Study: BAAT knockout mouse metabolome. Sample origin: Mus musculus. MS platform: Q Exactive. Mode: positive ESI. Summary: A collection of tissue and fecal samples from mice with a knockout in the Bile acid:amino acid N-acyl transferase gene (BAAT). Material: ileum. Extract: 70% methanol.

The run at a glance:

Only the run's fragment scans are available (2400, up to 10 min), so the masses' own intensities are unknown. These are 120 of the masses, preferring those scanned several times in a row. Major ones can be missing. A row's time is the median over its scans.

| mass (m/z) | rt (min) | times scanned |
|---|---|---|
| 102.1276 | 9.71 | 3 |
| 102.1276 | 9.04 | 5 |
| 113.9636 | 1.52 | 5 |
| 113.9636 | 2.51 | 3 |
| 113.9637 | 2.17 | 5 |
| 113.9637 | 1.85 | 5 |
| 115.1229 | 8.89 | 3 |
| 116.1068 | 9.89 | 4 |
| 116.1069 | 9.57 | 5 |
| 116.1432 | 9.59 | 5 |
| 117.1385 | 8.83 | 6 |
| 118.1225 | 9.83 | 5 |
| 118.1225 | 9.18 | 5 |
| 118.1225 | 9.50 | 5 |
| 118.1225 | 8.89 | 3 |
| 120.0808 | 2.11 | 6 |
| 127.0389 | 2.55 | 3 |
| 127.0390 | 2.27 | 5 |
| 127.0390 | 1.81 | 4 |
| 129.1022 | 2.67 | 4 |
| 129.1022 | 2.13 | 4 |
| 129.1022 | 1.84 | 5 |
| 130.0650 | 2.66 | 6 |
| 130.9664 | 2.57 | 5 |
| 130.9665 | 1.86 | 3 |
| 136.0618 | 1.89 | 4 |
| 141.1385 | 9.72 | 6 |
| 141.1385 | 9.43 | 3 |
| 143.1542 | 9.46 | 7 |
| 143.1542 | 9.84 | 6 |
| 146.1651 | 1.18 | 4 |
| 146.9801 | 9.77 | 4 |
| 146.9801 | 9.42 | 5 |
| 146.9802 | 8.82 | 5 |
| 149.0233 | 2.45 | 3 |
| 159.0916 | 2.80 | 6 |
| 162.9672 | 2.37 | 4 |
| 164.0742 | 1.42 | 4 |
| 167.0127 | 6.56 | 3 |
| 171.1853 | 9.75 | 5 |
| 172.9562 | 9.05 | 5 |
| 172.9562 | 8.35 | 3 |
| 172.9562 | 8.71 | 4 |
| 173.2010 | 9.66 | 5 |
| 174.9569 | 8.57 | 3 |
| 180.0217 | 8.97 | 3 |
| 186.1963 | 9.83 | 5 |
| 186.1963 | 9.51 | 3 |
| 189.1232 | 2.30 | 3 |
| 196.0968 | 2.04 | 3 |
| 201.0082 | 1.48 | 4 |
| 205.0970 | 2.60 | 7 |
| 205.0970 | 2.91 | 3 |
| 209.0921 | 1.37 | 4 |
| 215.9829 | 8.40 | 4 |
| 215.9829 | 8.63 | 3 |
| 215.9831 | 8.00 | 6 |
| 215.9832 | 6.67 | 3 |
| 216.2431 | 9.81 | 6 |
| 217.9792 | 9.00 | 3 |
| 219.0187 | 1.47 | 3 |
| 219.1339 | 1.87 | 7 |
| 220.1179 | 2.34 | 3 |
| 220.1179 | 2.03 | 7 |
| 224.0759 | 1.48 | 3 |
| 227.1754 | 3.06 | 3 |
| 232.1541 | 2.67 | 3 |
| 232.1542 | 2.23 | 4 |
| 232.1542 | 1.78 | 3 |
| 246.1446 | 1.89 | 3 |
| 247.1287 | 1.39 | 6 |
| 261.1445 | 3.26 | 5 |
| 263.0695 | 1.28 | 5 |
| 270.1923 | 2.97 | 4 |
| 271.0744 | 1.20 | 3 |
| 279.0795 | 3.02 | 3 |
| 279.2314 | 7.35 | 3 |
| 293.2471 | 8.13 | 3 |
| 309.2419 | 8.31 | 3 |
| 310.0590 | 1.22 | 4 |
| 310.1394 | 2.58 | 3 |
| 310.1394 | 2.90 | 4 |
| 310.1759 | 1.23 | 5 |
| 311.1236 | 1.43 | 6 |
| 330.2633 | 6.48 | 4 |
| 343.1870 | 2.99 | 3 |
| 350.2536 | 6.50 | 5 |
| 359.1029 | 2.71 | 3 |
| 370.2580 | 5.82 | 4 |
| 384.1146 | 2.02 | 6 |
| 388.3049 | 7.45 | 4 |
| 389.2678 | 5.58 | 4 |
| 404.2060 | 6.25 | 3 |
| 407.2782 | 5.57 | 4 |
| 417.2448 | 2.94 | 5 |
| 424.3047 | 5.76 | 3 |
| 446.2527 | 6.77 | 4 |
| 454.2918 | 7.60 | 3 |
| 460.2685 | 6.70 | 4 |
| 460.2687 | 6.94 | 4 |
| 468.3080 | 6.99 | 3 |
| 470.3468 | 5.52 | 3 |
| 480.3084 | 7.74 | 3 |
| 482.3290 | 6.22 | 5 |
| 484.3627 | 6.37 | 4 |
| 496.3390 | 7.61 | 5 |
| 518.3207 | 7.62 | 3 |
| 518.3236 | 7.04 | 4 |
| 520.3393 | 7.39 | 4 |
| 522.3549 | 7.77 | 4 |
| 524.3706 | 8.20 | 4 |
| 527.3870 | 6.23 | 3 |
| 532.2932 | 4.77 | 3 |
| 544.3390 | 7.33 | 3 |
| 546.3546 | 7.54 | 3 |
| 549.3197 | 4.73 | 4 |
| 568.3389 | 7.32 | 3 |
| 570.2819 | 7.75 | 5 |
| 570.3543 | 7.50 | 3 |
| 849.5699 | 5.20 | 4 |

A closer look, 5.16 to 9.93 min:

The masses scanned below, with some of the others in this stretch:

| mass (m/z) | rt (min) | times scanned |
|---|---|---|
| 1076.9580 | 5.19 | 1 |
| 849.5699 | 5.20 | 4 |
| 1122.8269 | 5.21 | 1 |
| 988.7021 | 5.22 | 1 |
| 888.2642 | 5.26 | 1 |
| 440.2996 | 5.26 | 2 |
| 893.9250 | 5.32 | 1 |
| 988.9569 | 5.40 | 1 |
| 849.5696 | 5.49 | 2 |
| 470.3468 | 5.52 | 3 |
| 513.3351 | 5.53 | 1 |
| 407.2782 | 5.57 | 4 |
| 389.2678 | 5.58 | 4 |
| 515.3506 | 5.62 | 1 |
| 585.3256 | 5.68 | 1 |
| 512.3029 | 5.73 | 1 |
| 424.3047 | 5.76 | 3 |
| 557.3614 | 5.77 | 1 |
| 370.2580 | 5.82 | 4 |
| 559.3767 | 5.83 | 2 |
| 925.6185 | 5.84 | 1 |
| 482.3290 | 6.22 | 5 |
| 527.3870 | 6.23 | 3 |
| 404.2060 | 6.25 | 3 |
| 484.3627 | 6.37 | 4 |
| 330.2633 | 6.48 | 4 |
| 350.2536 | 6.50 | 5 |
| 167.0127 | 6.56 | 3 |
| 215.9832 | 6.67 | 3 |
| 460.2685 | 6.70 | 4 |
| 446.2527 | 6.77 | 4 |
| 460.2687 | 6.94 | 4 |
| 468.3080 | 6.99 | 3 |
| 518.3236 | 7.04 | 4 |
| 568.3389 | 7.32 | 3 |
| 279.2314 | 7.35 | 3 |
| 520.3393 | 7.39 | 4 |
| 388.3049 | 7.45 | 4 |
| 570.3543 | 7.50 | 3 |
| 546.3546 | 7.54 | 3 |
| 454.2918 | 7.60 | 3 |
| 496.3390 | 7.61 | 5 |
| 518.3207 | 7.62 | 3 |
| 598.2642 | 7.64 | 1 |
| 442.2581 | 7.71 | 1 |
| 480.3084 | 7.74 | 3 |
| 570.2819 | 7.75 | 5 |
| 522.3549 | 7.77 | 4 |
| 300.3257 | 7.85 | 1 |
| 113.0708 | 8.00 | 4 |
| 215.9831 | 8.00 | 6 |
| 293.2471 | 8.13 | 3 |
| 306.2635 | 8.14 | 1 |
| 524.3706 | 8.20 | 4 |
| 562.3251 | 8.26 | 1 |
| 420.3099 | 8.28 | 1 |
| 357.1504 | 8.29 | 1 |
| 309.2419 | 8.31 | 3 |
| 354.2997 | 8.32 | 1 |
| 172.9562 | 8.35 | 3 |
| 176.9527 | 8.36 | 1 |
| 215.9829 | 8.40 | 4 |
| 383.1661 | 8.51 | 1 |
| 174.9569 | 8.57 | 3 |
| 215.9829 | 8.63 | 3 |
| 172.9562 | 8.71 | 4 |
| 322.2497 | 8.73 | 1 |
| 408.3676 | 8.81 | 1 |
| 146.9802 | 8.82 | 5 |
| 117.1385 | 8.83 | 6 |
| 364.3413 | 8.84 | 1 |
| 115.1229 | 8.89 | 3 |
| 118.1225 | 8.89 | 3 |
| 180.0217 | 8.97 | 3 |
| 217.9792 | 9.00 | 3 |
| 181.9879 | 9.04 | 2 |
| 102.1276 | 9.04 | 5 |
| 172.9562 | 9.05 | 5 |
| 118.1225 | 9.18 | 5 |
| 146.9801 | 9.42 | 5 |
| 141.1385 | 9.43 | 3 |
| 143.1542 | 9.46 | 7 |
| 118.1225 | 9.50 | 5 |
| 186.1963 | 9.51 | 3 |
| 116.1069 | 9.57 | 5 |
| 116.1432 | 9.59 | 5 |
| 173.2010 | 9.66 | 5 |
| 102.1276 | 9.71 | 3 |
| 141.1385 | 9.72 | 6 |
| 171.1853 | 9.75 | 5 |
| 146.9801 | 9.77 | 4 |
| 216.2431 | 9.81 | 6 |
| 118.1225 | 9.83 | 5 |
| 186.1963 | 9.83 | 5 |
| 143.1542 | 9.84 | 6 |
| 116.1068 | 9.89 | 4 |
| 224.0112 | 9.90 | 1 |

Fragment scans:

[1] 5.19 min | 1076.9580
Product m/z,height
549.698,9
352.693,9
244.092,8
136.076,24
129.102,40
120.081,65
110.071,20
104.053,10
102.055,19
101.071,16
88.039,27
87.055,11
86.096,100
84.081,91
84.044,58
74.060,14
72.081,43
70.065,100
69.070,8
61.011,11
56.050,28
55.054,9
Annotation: Fragments with one fitting formula: 136.076 C8H10NO+, 129.102 C6H13N2O+, 120.081 C8H10N+, 110.071 C5H8N3+, 102.055 C4H8NO2+, 101.071 C4H9N2O+, 88.039 C3H6NO2+, 87.055 C3H7N2O+, 86.096 C5H12N+, 84.081 C5H10N+, 84.044 C4H6NO+, 74.060 C3H8NO+, 72.081 C4H10N+, 70.065 C4H8N+, 69.070 C5H9+, 56.050 C3H6N+, 55.054 C4H7+. Possible markers: 136.076 (tyrosine immonium), 120.081 (phenylalanine immonium), 110.071 (histidine immonium). No formula scored well. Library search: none.

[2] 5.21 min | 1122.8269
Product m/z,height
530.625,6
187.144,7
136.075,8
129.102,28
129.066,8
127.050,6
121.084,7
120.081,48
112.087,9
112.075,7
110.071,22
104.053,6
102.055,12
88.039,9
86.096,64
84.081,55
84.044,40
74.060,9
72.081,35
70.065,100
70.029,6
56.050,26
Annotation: Fragments with one fitting formula: 129.066 C5H9N2O2+, 127.050 C5H7N2O2+, 120.081 C8H10N+, 112.087 C5H10N3+, 112.075 C6H10NO+, 110.071 C5H8N3+, 102.055 C4H8NO2+, 88.039 C3H6NO2+, 86.096 C5H12N+, 84.081 C5H10N+, 84.044 C4H6NO+, 74.060 C3H8NO+, 72.081 C4H10N+, 70.065 C4H8N+, 70.029 C3H4NO+, 56.050 C3H6N+. Possible markers: 120.081 (phenylalanine immonium), 110.071 (histidine immonium), 86.096 (leucine or isoleucine immonium). No formula scored well. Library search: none.

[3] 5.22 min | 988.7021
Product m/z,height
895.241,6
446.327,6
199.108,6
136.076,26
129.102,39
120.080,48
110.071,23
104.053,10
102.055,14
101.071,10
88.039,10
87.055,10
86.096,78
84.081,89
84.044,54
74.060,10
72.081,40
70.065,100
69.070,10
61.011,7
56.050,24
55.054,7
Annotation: Fragments with one fitting formula: 136.076 C8H10NO+, 129.102 C6H13N2O+, 120.080 C8H10N+, 110.071 C5H8N3+, 102.055 C4H8NO2+, 101.071 C4H9N2O+, 88.039 C3H6NO2+, 87.055 C3H7N2O+, 86.096 C5H12N+, 84.081 C5H10N+, 84.044 C4H6NO+, 74.060 C3H8NO+, 72.081 C4H10N+, 70.065 C4H8N+, 69.070 C5H9+, 56.050 C3H6N+, 55.054 C4H7+. Possible markers: 136.076 (tyrosine immonium), 120.080 (phenylalanine immonium), 110.071 (histidine immonium). No formula scored well. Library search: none.

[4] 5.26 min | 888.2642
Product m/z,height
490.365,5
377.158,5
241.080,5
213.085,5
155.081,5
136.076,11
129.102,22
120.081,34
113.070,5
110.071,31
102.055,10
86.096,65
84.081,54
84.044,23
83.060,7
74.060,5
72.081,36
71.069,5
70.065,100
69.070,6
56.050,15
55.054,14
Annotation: Fragments with one fitting formula: 136.076 C8H10NO+, 129.102 C6H13N2O+, 120.081 C8H10N+, 113.070 C5H9N2O+, 110.071 C5H8N3+, 102.055 C4H8NO2+, 86.096 C5H12N+, 84.081 C5H10N+, 84.044 C4H6NO+, 83.060 C4H7N2+, 72.081 C4H10N+, 70.065 C4H8N+, 69.070 C5H9+, 56.050 C3H6N+, 55.054 C4H7+. Possible markers: 120.081 (phenylalanine immonium), 110.071 (histidine immonium), 86.096 (leucine or isoleucine immonium). No formula scored well. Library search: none.

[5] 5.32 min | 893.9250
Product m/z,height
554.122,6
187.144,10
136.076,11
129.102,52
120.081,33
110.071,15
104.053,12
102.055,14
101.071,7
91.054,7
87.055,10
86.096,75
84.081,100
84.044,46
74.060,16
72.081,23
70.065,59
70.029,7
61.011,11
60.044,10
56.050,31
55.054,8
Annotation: Fragments with one fitting formula: 136.076 C8H10NO+, 129.102 C6H13N2O+, 120.081 C8H10N+, 110.071 C5H8N3+, 102.055 C4H8NO2+, 101.071 C4H9N2O+, 91.054 C7H7+, 87.055 C3H7N2O+, 86.096 C5H12N+, 84.081 C5H10N+, 84.044 C4H6NO+, 74.060 C3H8NO+, 72.081 C4H10N+, 70.065 C4H8N+, 70.029 C3H4NO+, 60.044 C2H6NO+, 56.050 C3H6N+, 55.054 C4H7+. Possible markers: 120.081 (phenylalanine immonium), 110.071 (histidine immonium), 86.096 (leucine or isoleucine immonium). No formula scored well. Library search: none.

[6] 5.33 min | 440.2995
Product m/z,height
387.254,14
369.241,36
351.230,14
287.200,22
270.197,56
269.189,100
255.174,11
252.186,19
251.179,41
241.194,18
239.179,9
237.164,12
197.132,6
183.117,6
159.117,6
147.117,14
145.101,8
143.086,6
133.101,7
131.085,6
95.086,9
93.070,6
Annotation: Likely formula C24H38O6 ([M+NH4]+, ion C24H42NO6+). Some main peaks are unassigned, so the spectrum may be mixed.

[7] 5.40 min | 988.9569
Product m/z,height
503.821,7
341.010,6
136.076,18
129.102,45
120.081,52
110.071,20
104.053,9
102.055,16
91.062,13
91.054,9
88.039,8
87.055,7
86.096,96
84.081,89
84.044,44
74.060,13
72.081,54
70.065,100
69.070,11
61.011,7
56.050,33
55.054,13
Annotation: Fragments with one fitting formula: 136.076 C8H10NO+, 129.102 C6H13N2O+, 120.081 C8H10N+, 110.071 C5H8N3+, 102.055 C4H8NO2+, 91.054 C7H7+, 88.039 C3H6NO2+, 87.055 C3H7N2O+, 86.096 C5H12N+, 84.081 C5H10N+, 84.044 C4H6NO+, 74.060 C3H8NO+, 72.081 C4H10N+, 70.065 C4H8N+, 69.070 C5H9+, 56.050 C3H6N+, 55.054 C4H7+. Possible markers: 136.076 (tyrosine immonium), 120.081 (phenylalanine immonium), 110.071 (histidine immonium). No formula scored well. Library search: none.

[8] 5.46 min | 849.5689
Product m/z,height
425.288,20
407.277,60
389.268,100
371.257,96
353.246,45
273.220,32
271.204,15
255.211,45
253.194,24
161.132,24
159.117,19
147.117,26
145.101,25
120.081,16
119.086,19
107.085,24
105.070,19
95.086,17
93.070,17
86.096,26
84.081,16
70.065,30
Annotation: Fragments with one fitting formula: 161.132 C12H17+, 147.117 C11H15+, 145.101 C11H13+, 120.081 C8H10N+, 119.086 C9H11+, 107.085 C8H11+, 105.070 C8H9+, 95.086 C7H11+, 93.070 C7H9+, 86.096 C5H12N+, 84.081 C5H10N+, 70.065 C4H8N+. Possible markers: 120.081 (phenylalanine immonium), 86.096 (leucine or isoleucine immonium), 84.081 (lysine or pipecolate immonium). No formula scored well. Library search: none.

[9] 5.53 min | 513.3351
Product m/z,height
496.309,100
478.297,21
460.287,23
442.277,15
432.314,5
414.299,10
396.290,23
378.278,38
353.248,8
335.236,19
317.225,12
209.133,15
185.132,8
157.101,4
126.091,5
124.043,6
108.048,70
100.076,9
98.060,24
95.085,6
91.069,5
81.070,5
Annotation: [M+NH4]+ of C27H45NO5S, probably CC(CCC(=O)NCCS(C)=O)C1CCC2C3C(=O)CC4CC(O)CCC4(C)C3CC(O)C12C. Class: Steroids and steroid derivatives.
Candidates for C27H45NO5S [M+NH4]+, with the chance of each: 0.72 CC(CCC(=O)NCCS(C)=O)C1CCC2C3C(=O)CC4CC(O)CCC4(C)C3CC(O)C12C; 0.28 something else
Fragment ions: 81.070: C6H9+; 95.085: C7H11+; 98.060: C5H8NO+; 100.076: C5H10NO+; 108.048: C3H10NOS+; 124.043: C3H10NO2S+; 126.091: C7H12NO+; 157.101: C12H13+; 185.132: C14H17+; 209.133: C16H17+; 378.278: C26H36NO+; 396.290: C26H38NO2+; 414.299: C26H40NO3+; 432.314: C23H46NO4S+ loss of C4H3NO; 442.277: C27H40NO2S+; 460.287: C27H42NO3S+ loss of 2 H2O + NH3; 478.297: C27H44NO4S+ loss of H2O + NH3; 496.309: C27H46NO5S+ loss of NH3

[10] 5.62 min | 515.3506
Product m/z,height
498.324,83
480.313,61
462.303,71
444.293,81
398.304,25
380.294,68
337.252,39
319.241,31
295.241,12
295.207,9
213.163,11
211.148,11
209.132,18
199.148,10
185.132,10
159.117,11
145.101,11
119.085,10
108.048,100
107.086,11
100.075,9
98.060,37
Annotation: [M+NH4]+ of C27H47NO5S, probably CC(CCC(=O)NCCS(C)=O)C1CCC2C3C(O)CC4CC(O)CCC4(C)C3CC(O)C12C. Class: Steroids and steroid derivatives.
Candidates for C27H47NO5S [M+NH4]+, with the chance of each: 0.75 CC(CCC(=O)NCCS(C)=O)C1CCC2C3C(O)CC4CC(O)CCC4(C)C3CC(O)C12C; 0.25 something else
Fragment ions: 98.060: C5H8NO+; 100.075: C5H10NO+; 107.086: C8H11+; 108.048: C3H10NOS+; 119.085: C9H11+; 145.101: C11H13+; 159.117: C12H15+; 185.132: C14H17+; 199.148: C15H19+; 211.148: C16H19+; 213.163: C16H21+; 380.294: C26H38NO+; 398.304: C26H40NO2+; 444.293: C27H42NO2S+; 462.303: C27H44NO3S+ loss of 2 H2O + NH3; 480.313: C27H46NO4S+ loss of H2O + NH3; 498.324: C27H48NO5S+ loss of NH3

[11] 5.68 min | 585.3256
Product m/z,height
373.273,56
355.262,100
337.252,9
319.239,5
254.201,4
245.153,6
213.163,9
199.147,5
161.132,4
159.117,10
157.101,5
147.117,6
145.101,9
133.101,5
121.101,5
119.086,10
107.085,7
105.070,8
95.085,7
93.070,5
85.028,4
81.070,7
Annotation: [M+H]+ of C30H48O11; probably Cholic acid glucuronide, CC(CCC(=O)O)C1CCC2C3C(O)CC4CC(OC5OC(C(=O)O)C(O)C(O)C5O)CCC4(C)C3CC(O)C12C or a near isomer. Class: Steroids and steroid derivatives.
Fragment ions: 81.070: C6H9+; 85.028: C4H5O2+; 93.070: C7H9+; 95.085: C7H11+; 105.070: C8H9+; 107.085: C8H11+; 119.086: C9H11+; 121.101: C9H13+; 133.101: C10H13+; 145.101: C11H13+; 147.117: C11H15+; 157.101: C12H13+; 159.117: C12H15+; 161.132: C12H17+; 199.147: C15H19+; 213.163: C16H21+; 245.153: C16H21O2+; 355.262: C24H35O2+; 373.273: C24H37O3+

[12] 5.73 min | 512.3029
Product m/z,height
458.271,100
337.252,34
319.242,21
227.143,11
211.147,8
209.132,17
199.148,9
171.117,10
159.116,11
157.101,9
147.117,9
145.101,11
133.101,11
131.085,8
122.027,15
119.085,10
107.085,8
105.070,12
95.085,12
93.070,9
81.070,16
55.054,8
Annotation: C27H45NO6S, [M+H]+: Cys-CA or an isomer (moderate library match). CC(CCC(=O)NC(CS)C(=O)O)C1CCC2C3C(O)CC4CC(O)CCC4(C)C3CC(O)C12C.
Fragment ions: 81.070: C6H9+; 95.085: C7H11+; 105.070: C8H9+; 107.085: C8H11+; 119.085: C9H11+; 122.027: C3H8NO2S+; 131.085: C10H11+; 133.101: C10H13+; 145.101: C11H13+; 157.101: C12H13+; 159.116: C12H15+; 171.117: C13H15+; 199.148: C15H19+; 209.132: C16H17+; 211.147: C16H19+; 227.143: C16H19O+; 319.242: C24H31+; 337.252: C24H33O+; 458.271: C27H40NO3S+ loss of 3 H2O

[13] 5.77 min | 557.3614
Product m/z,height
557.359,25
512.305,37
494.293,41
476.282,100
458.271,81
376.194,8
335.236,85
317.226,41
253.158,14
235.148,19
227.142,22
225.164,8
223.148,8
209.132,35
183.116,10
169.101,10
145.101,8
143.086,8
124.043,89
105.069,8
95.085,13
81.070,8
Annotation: Tentative composition C29H53N2O6S+. This ion alone may not settle the call.
Fragment ions: 81.070: C6H9+; 95.085: C7H11+; 105.069: C8H9+; 124.043: C3H10NO2S+; 143.086: C11H11+; 145.101: C11H13+; 169.101: C13H13+; 183.116: C14H15+; 225.164: C17H21+; 227.142: C16H19O+; 317.226: C16H33N2O2S+; 335.236: C16H35N2O3S+; 458.271: C27H40NO3S+; 476.282: C27H42NO4S+; 494.293: C27H44NO5S+; 512.305: C27H46NO6S+ loss of C2H7N; 557.359: precursor

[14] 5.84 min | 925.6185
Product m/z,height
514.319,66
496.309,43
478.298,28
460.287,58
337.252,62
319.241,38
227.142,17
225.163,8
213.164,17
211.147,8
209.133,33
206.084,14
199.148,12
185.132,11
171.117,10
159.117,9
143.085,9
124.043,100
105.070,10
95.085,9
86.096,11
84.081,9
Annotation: Fragments with one fitting formula: 171.117 C13H15+, 159.117 C12H15+, 143.085 C11H11+, 105.070 C8H9+, 95.085 C7H11+, 86.096 C5H12N+, 84.081 C5H10N+. No formula scored well. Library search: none.

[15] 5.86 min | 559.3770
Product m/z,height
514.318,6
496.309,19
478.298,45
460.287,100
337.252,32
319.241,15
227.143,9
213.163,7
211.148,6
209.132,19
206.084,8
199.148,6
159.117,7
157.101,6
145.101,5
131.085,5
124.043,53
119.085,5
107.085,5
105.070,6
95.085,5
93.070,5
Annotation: Likely formula C29H51NO6S ([M+NH4]+, ion C29H55N2O6S+). Class: Steroids and steroid derivatives.
Fragment ions: 93.070: C7H9+; 95.085: C7H11+; 105.070: C8H9+; 107.085: C8H11+; 119.085: C9H11+; 124.043: C3H10NO2S+; 131.085: C10H11+; 145.101: C11H13+; 157.101: C12H13+; 159.117: C12H15+; 199.148: C15H19+; 206.084: C8H16NO3S+; 211.148: C16H19+; 213.163: C16H21+; 227.143: C16H19O+; 319.241: C16H35N2O2S+; 337.252: C16H37N2O3S+; 460.287: C27H42NO3S+; 478.298: C27H44NO4S+; 496.309: C27H46NO5S+; 514.318: C27H48NO6S+ loss of C2H7N

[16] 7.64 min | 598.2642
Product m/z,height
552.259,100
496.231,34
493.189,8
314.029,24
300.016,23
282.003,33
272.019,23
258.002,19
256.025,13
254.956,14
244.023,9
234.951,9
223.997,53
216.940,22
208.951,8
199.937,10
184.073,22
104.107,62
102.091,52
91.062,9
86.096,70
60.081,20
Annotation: Mass differences fit CH2O2 to 552.259. Fragments with one fitting formula: 104.107 C5H14NO+, 102.091 C5H12NO+, 86.096 C5H12N+, 60.081 C3H10N+. Possible markers: 104.107 (choline). No formula scored well. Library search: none.

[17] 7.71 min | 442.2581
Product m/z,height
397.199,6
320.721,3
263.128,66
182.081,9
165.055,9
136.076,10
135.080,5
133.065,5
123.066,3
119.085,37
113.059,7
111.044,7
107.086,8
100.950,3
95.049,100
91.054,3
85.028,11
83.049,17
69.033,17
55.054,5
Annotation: Candidate ion formulas, none certain: C26H36NO5+ 0.89. Assuming C26H36NO5+: peaks explained: 397.199 C24H29O5+, 263.128 C15H19O4+, 182.081 C9H12NO3+, 165.055 C9H9O3+, 136.076 C8H10NO+, 135.080 C9H11O+, 133.065 C9H9O+, 119.085 C9H11+, 113.059 C6H9O2+, 111.044 C6H7O2+, 107.086 C8H11+, 95.049 C6H7O+, 85.028 C4H5O2+, 83.049 C5H7O+, 69.033 C4H5O+, 55.054 C4H7+. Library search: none.

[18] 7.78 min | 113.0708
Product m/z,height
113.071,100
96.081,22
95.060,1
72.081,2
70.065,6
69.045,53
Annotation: [M+H]+ of C5H8N2O, probably OCCn1ccnc1. Class: Azoles.
Candidates for C5H8N2O [M+H]+, with the chance of each: 0.75 OCCn1ccnc1; 0.25 something else
Fragment ions: 69.045: C3H5N2+ loss of C2H4O; 70.065: C4H8N+ loss of HNCO; 113.071: precursor

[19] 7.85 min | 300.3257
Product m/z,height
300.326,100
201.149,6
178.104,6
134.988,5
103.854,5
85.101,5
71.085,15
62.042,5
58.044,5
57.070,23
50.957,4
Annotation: Tentative composition C19H42NO+.
Fragment ions: 57.070: C4H9+; 71.085: C5H11+; 85.101: C6H13+; 300.326: precursor

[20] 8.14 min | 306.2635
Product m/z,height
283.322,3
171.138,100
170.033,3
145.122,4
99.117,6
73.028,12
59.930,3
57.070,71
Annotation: Likely formula C16H32O4 ([M+NH4]+, ion C16H36NO4+). Some main peaks are unassigned, so the spectrum may be mixed.

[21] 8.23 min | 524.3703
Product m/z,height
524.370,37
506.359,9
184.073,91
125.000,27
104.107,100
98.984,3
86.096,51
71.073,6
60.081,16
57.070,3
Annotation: Level 3: LPC 18:0 | C26H54NO7P | [M+H]+. The spectrum gives chain length, not branching or attachment site.
Fragment ions: 60.081: C3H10N+; 86.096: C5H12N+; 104.107: C5H14NO+; 125.000: C2H6O4P+; 184.073: C5H15NO4P+; 506.359: C26H53NO6P+ loss of H2O; 524.370: precursor

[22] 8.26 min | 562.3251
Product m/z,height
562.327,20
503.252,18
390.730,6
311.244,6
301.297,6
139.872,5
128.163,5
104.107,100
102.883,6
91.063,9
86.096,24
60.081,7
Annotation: Appears at about the same time as scan 21, and together they fit one molecule, C26H54NO7P, as [M+H]+ there and [M+K]+ here. A weak lead: LPC 18:0, C26H54NO7P, [M+K]+.
Fragment ions: 60.081: C3H10N+; 86.096: C5H12N+; 104.107: C5H14NO+; 503.252: C23H45KO7P+ loss of C3H9N; 562.327: precursor

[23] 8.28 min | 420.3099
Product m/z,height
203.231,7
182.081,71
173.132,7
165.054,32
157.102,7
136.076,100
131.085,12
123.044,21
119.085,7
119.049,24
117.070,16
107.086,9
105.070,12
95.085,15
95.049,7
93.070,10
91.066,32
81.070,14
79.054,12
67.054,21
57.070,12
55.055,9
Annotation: [M+H]+ of C25H41NO4; probably Tyr-C16:0, CCCCCCCCCCCCCCCC(=O)NC(Cc1ccc(O)cc1)C(=O)O or a near isomer. Class: Carboxylic acids and derivatives.
Fragment ions: 55.055: C4H7+; 57.070: C4H9+; 67.054: C5H7+; 79.054: C6H7+; 81.070: C6H9+; 95.049: C6H7O+; 95.085: C7H11+; 105.070: C8H9+; 107.086: C8H11+; 117.070: C9H9+; 119.049: C8H7O+; 119.085: C9H11+; 123.044: C7H7O2+; 131.085: C10H11+; 136.076: C8H10NO+; 157.102: C12H13+; 165.054: C9H9O3+; 173.132: C13H17+; 182.081: C9H12NO3+

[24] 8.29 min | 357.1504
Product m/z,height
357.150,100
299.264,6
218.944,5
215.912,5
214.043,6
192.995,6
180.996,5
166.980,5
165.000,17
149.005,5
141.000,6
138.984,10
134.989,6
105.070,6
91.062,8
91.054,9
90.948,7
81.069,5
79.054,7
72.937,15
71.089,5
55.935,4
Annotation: Fragments with one fitting formula: 105.070 C8H9+, 91.054 C7H7+, 81.069 C6H9+, 79.054 C6H7+. Possible markers: 91.054 (benzyl or tropylium). No formula scored well. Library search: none.

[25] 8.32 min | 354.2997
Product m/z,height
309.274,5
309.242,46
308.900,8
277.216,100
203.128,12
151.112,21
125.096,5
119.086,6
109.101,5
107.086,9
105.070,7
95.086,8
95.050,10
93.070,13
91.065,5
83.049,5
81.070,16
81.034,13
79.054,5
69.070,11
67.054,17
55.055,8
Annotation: Likely formula C21H36O3 ([M+NH4]+, ion C21H40NO3+).
Candidates for C21H36O3 [M+NH4]+, with the chance of each: 0.07 CCCCCc1ccc(CCCCCCCCCCCC(=O)O)o1 (in silico); 0.07 propan-2-yl 9-(5-pentylfuran-2-yl)nonanoate, CCCCCc1ccc(CCCCCCCCC(=O)OC(C)C)o1; 0.86 something else
Fragment ions: 55.055: C4H7+; 67.054: C5H7+; 69.070: C5H9+; 79.054: C6H7+; 81.034: C5H5O+; 81.070: C6H9+; 83.049: C5H7O+; 93.070: C7H9+; 95.050: C6H7O+; 95.086: C7H11+; 105.070: C8H9+; 107.086: C8H11+; 109.101: C8H13+; 119.086: C9H11+; 125.096: C8H13O+; 151.112: C10H15O+; 277.216: C18H29O2+; 309.242: C19H33O3+ loss of C2H7N

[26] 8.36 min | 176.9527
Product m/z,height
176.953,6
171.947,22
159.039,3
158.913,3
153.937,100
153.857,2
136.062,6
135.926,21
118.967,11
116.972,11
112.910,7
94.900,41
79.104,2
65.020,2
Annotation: Reads as inorganic or metal-containing ion.

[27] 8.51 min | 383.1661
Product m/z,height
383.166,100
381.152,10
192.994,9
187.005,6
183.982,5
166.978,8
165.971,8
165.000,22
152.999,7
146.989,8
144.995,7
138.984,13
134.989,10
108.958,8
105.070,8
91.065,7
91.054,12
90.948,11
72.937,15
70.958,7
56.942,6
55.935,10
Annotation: Fragments with one fitting formula: 105.070 C8H9+, 91.054 C7H7+. Possible markers: 91.054 (benzyl or tropylium). No formula scored well. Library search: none.

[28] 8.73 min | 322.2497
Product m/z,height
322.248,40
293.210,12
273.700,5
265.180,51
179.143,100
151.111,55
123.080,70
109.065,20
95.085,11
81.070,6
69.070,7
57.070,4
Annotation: Tentative composition C18H32N3O2+.
Fragment ions: 69.070: C5H9+; 81.070: C6H9+; 95.085: C7H11+; 109.065: C7H9O+; 123.080: C8H11O+; 151.111: C10H15O+; 179.143: C12H19O+; 293.210: C16H27N3O2+•; 322.248: precursor

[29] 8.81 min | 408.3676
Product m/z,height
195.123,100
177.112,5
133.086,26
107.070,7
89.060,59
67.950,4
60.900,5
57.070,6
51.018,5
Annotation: Likely formula C22H46O5 ([M+NH4]+, ion C22H50NO5+). Class: Organooxygen compounds.
Candidates for C22H46O5 [M+NH4]+, with the chance of each: 0.30 2-[2-[2-(2-tetradecoxyethoxy)ethoxy]ethoxy]ethanol, CCCCCCCCCCCCCCOCCOCCOCCOCCO; 0.03 CCCCCCCCCCCCC(C)OCCOCCOCCOCCO (in silico); 0.67 something else
Fragment ions: 57.070: C4H9+; 107.070: C4H11O3+; 195.123: C8H19O5+

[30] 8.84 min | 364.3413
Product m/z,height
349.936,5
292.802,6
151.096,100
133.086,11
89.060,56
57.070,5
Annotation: Tentatively 2-[2-(2-tetradecoxyethoxy)ethoxy]ethanol, CCCCCCCCCCCCCCOCCOCCOCCO or a related isomer (C20H42O4, [M+NH4]+). Class: Organooxygen compounds.
Fragment ions: 57.070: C4H9+; 151.096: C6H15O4+

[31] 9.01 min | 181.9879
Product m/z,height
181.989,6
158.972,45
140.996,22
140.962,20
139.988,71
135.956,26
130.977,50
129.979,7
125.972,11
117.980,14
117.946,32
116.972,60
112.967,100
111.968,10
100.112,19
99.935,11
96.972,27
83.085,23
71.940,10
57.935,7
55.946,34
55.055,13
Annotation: Reads as inorganic or metal-containing ion.

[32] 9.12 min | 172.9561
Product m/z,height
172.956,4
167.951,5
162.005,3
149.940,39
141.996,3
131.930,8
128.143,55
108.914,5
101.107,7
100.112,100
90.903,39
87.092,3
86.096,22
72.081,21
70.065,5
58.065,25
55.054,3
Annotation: Reads as inorganic or metal-containing ion. This scan alone may not settle the call.

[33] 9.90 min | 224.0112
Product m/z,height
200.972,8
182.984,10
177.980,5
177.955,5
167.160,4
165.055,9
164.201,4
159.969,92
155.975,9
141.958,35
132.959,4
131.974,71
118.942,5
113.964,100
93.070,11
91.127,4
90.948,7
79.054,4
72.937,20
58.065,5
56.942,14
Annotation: Reads as inorganic or metal-containing ion.

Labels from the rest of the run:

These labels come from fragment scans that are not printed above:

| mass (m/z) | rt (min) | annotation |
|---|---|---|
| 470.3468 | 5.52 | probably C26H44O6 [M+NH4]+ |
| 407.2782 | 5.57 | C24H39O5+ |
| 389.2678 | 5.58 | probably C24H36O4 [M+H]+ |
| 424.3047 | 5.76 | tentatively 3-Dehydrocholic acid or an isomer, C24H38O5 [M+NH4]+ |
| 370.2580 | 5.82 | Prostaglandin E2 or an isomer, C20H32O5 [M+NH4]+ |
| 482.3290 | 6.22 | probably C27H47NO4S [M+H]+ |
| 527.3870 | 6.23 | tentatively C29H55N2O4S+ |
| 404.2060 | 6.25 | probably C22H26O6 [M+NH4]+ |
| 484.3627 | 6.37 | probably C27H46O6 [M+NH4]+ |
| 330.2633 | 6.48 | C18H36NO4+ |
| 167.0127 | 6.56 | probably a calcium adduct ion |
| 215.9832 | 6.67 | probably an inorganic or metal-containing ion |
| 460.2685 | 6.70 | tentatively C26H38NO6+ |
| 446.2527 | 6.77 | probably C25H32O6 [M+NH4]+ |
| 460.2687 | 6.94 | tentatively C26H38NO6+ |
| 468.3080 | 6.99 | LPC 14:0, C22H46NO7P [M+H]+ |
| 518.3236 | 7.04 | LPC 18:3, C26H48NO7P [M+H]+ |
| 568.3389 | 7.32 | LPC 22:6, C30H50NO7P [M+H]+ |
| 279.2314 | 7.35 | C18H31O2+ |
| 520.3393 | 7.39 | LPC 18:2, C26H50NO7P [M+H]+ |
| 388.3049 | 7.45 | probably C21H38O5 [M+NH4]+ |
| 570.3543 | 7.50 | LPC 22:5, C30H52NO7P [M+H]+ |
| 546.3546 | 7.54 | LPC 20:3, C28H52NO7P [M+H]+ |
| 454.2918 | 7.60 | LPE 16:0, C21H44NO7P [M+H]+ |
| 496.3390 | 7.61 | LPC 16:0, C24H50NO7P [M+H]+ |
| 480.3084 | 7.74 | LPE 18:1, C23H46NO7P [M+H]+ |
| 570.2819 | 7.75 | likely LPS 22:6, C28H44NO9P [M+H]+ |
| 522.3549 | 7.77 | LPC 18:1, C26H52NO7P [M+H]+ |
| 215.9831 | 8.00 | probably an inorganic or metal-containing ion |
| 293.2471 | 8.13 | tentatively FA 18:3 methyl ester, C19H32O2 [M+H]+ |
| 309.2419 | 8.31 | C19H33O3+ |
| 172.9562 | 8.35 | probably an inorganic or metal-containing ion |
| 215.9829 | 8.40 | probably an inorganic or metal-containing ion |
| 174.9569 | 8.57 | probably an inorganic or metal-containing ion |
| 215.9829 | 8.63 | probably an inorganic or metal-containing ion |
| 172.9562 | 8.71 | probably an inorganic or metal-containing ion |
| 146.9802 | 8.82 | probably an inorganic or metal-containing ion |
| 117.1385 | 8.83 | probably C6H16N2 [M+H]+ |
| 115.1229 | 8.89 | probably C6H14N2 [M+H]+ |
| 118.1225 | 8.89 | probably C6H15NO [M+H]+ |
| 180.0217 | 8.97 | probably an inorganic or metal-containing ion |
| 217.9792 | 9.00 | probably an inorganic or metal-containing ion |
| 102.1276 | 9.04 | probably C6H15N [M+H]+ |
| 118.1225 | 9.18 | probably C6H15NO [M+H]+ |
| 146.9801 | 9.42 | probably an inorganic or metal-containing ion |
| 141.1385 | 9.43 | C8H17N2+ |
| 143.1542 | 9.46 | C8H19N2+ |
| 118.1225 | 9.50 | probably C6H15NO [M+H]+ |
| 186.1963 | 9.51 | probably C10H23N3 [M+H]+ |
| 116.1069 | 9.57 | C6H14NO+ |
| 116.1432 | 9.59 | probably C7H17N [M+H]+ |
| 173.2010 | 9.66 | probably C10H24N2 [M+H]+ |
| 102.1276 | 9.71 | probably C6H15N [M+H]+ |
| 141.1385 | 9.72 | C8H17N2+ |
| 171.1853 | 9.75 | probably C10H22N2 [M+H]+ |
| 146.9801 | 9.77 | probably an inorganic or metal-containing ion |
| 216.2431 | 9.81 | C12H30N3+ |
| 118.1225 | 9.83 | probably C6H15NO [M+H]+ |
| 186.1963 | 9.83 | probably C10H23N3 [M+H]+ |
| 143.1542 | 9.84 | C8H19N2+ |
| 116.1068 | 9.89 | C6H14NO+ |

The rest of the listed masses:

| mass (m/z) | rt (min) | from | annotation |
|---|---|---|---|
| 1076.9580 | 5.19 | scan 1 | not assigned |
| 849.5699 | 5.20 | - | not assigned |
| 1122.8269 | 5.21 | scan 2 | not assigned |
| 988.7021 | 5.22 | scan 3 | not assigned |
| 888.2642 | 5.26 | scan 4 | not assigned |
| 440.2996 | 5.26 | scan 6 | probably C24H38O6 [M+NH4]+ (the spectrum may be mixed) |
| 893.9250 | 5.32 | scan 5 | not assigned |
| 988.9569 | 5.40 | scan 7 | not assigned |
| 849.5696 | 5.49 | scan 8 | not assigned |
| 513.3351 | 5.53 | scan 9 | likely CC(CCC(=O)NCCS(C)=O)C1CCC2C3C(=O)CC4CC(O)CCC4(C)C3CC(O)C12C, C27H45NO5S [M+NH4]+ |
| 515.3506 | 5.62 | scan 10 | likely CC(CCC(=O)NCCS(C)=O)C1CCC2C3C(O)CC4CC(O)CCC4(C)C3CC(O)C12C, C27H47NO5S [M+NH4]+ |
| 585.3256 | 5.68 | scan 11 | likely Cholic acid glucuronide or an isomer, C30H48O11 [M+H]+ |
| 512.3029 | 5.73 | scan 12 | tentatively Cys-CA or an isomer, C27H45NO6S [M+H]+ |
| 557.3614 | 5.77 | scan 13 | tentatively C29H53N2O6S+ |
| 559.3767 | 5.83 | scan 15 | probably C29H51NO6S [M+NH4]+ |
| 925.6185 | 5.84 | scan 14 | not assigned |
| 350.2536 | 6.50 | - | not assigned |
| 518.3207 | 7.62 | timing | probably [M+Na]+ of the molecule that gives 496.3390 (LPC 16:0) |
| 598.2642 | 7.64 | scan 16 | not assigned |
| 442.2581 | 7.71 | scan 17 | not assigned |
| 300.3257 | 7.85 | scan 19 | tentatively C19H42NO+ |
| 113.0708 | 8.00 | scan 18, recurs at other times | likely OCCn1ccnc1, C5H8N2O [M+H]+ (perhaps background, or a peak's tail) |
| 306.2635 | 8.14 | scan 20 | probably C16H32O4 [M+NH4]+ (the spectrum may be mixed) |
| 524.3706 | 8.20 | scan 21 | LPC 18:0, C26H54NO7P [M+H]+ |
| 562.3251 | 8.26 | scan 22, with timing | probably [M+K]+ of the molecule that gives 524.3706 (LPC 18:0) |
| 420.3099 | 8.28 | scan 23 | likely Tyr-C16:0 or an isomer, C25H41NO4 [M+H]+ |
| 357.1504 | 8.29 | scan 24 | not assigned |
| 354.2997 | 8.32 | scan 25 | probably C21H36O3 [M+NH4]+ |
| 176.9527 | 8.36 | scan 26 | probably an inorganic or metal-containing ion |
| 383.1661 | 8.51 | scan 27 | not assigned |
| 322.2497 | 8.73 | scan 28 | tentatively C18H32N3O2+ |
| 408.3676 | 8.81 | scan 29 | probably C22H46O5 [M+NH4]+, in a PEG-type series, so probably a contaminant |
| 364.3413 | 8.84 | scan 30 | tentatively 2-[2-(2-tetradecoxyethoxy)ethoxy]ethanol or an isomer, C20H42O4 [M+NH4]+, usually a lab contaminant |
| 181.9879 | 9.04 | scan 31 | probably an inorganic or metal-containing ion |
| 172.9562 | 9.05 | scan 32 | probably an inorganic or metal-containing ion |
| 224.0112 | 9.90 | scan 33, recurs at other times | probably an inorganic or metal-containing ion (perhaps background, or a peak's tail) |

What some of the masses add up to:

- At 7.61 min, 2 masses probably come from one molecule, LPC 16:0 (C24H50NO7P): 496.3390 [M+H]+ and 518.3207 [M+Na]+.
- At 8.20 min, 2 masses probably come from one molecule, LPC 18:0 (C26H54NO7P): 524.3706 [M+H]+ and 562.3251 [M+K]+.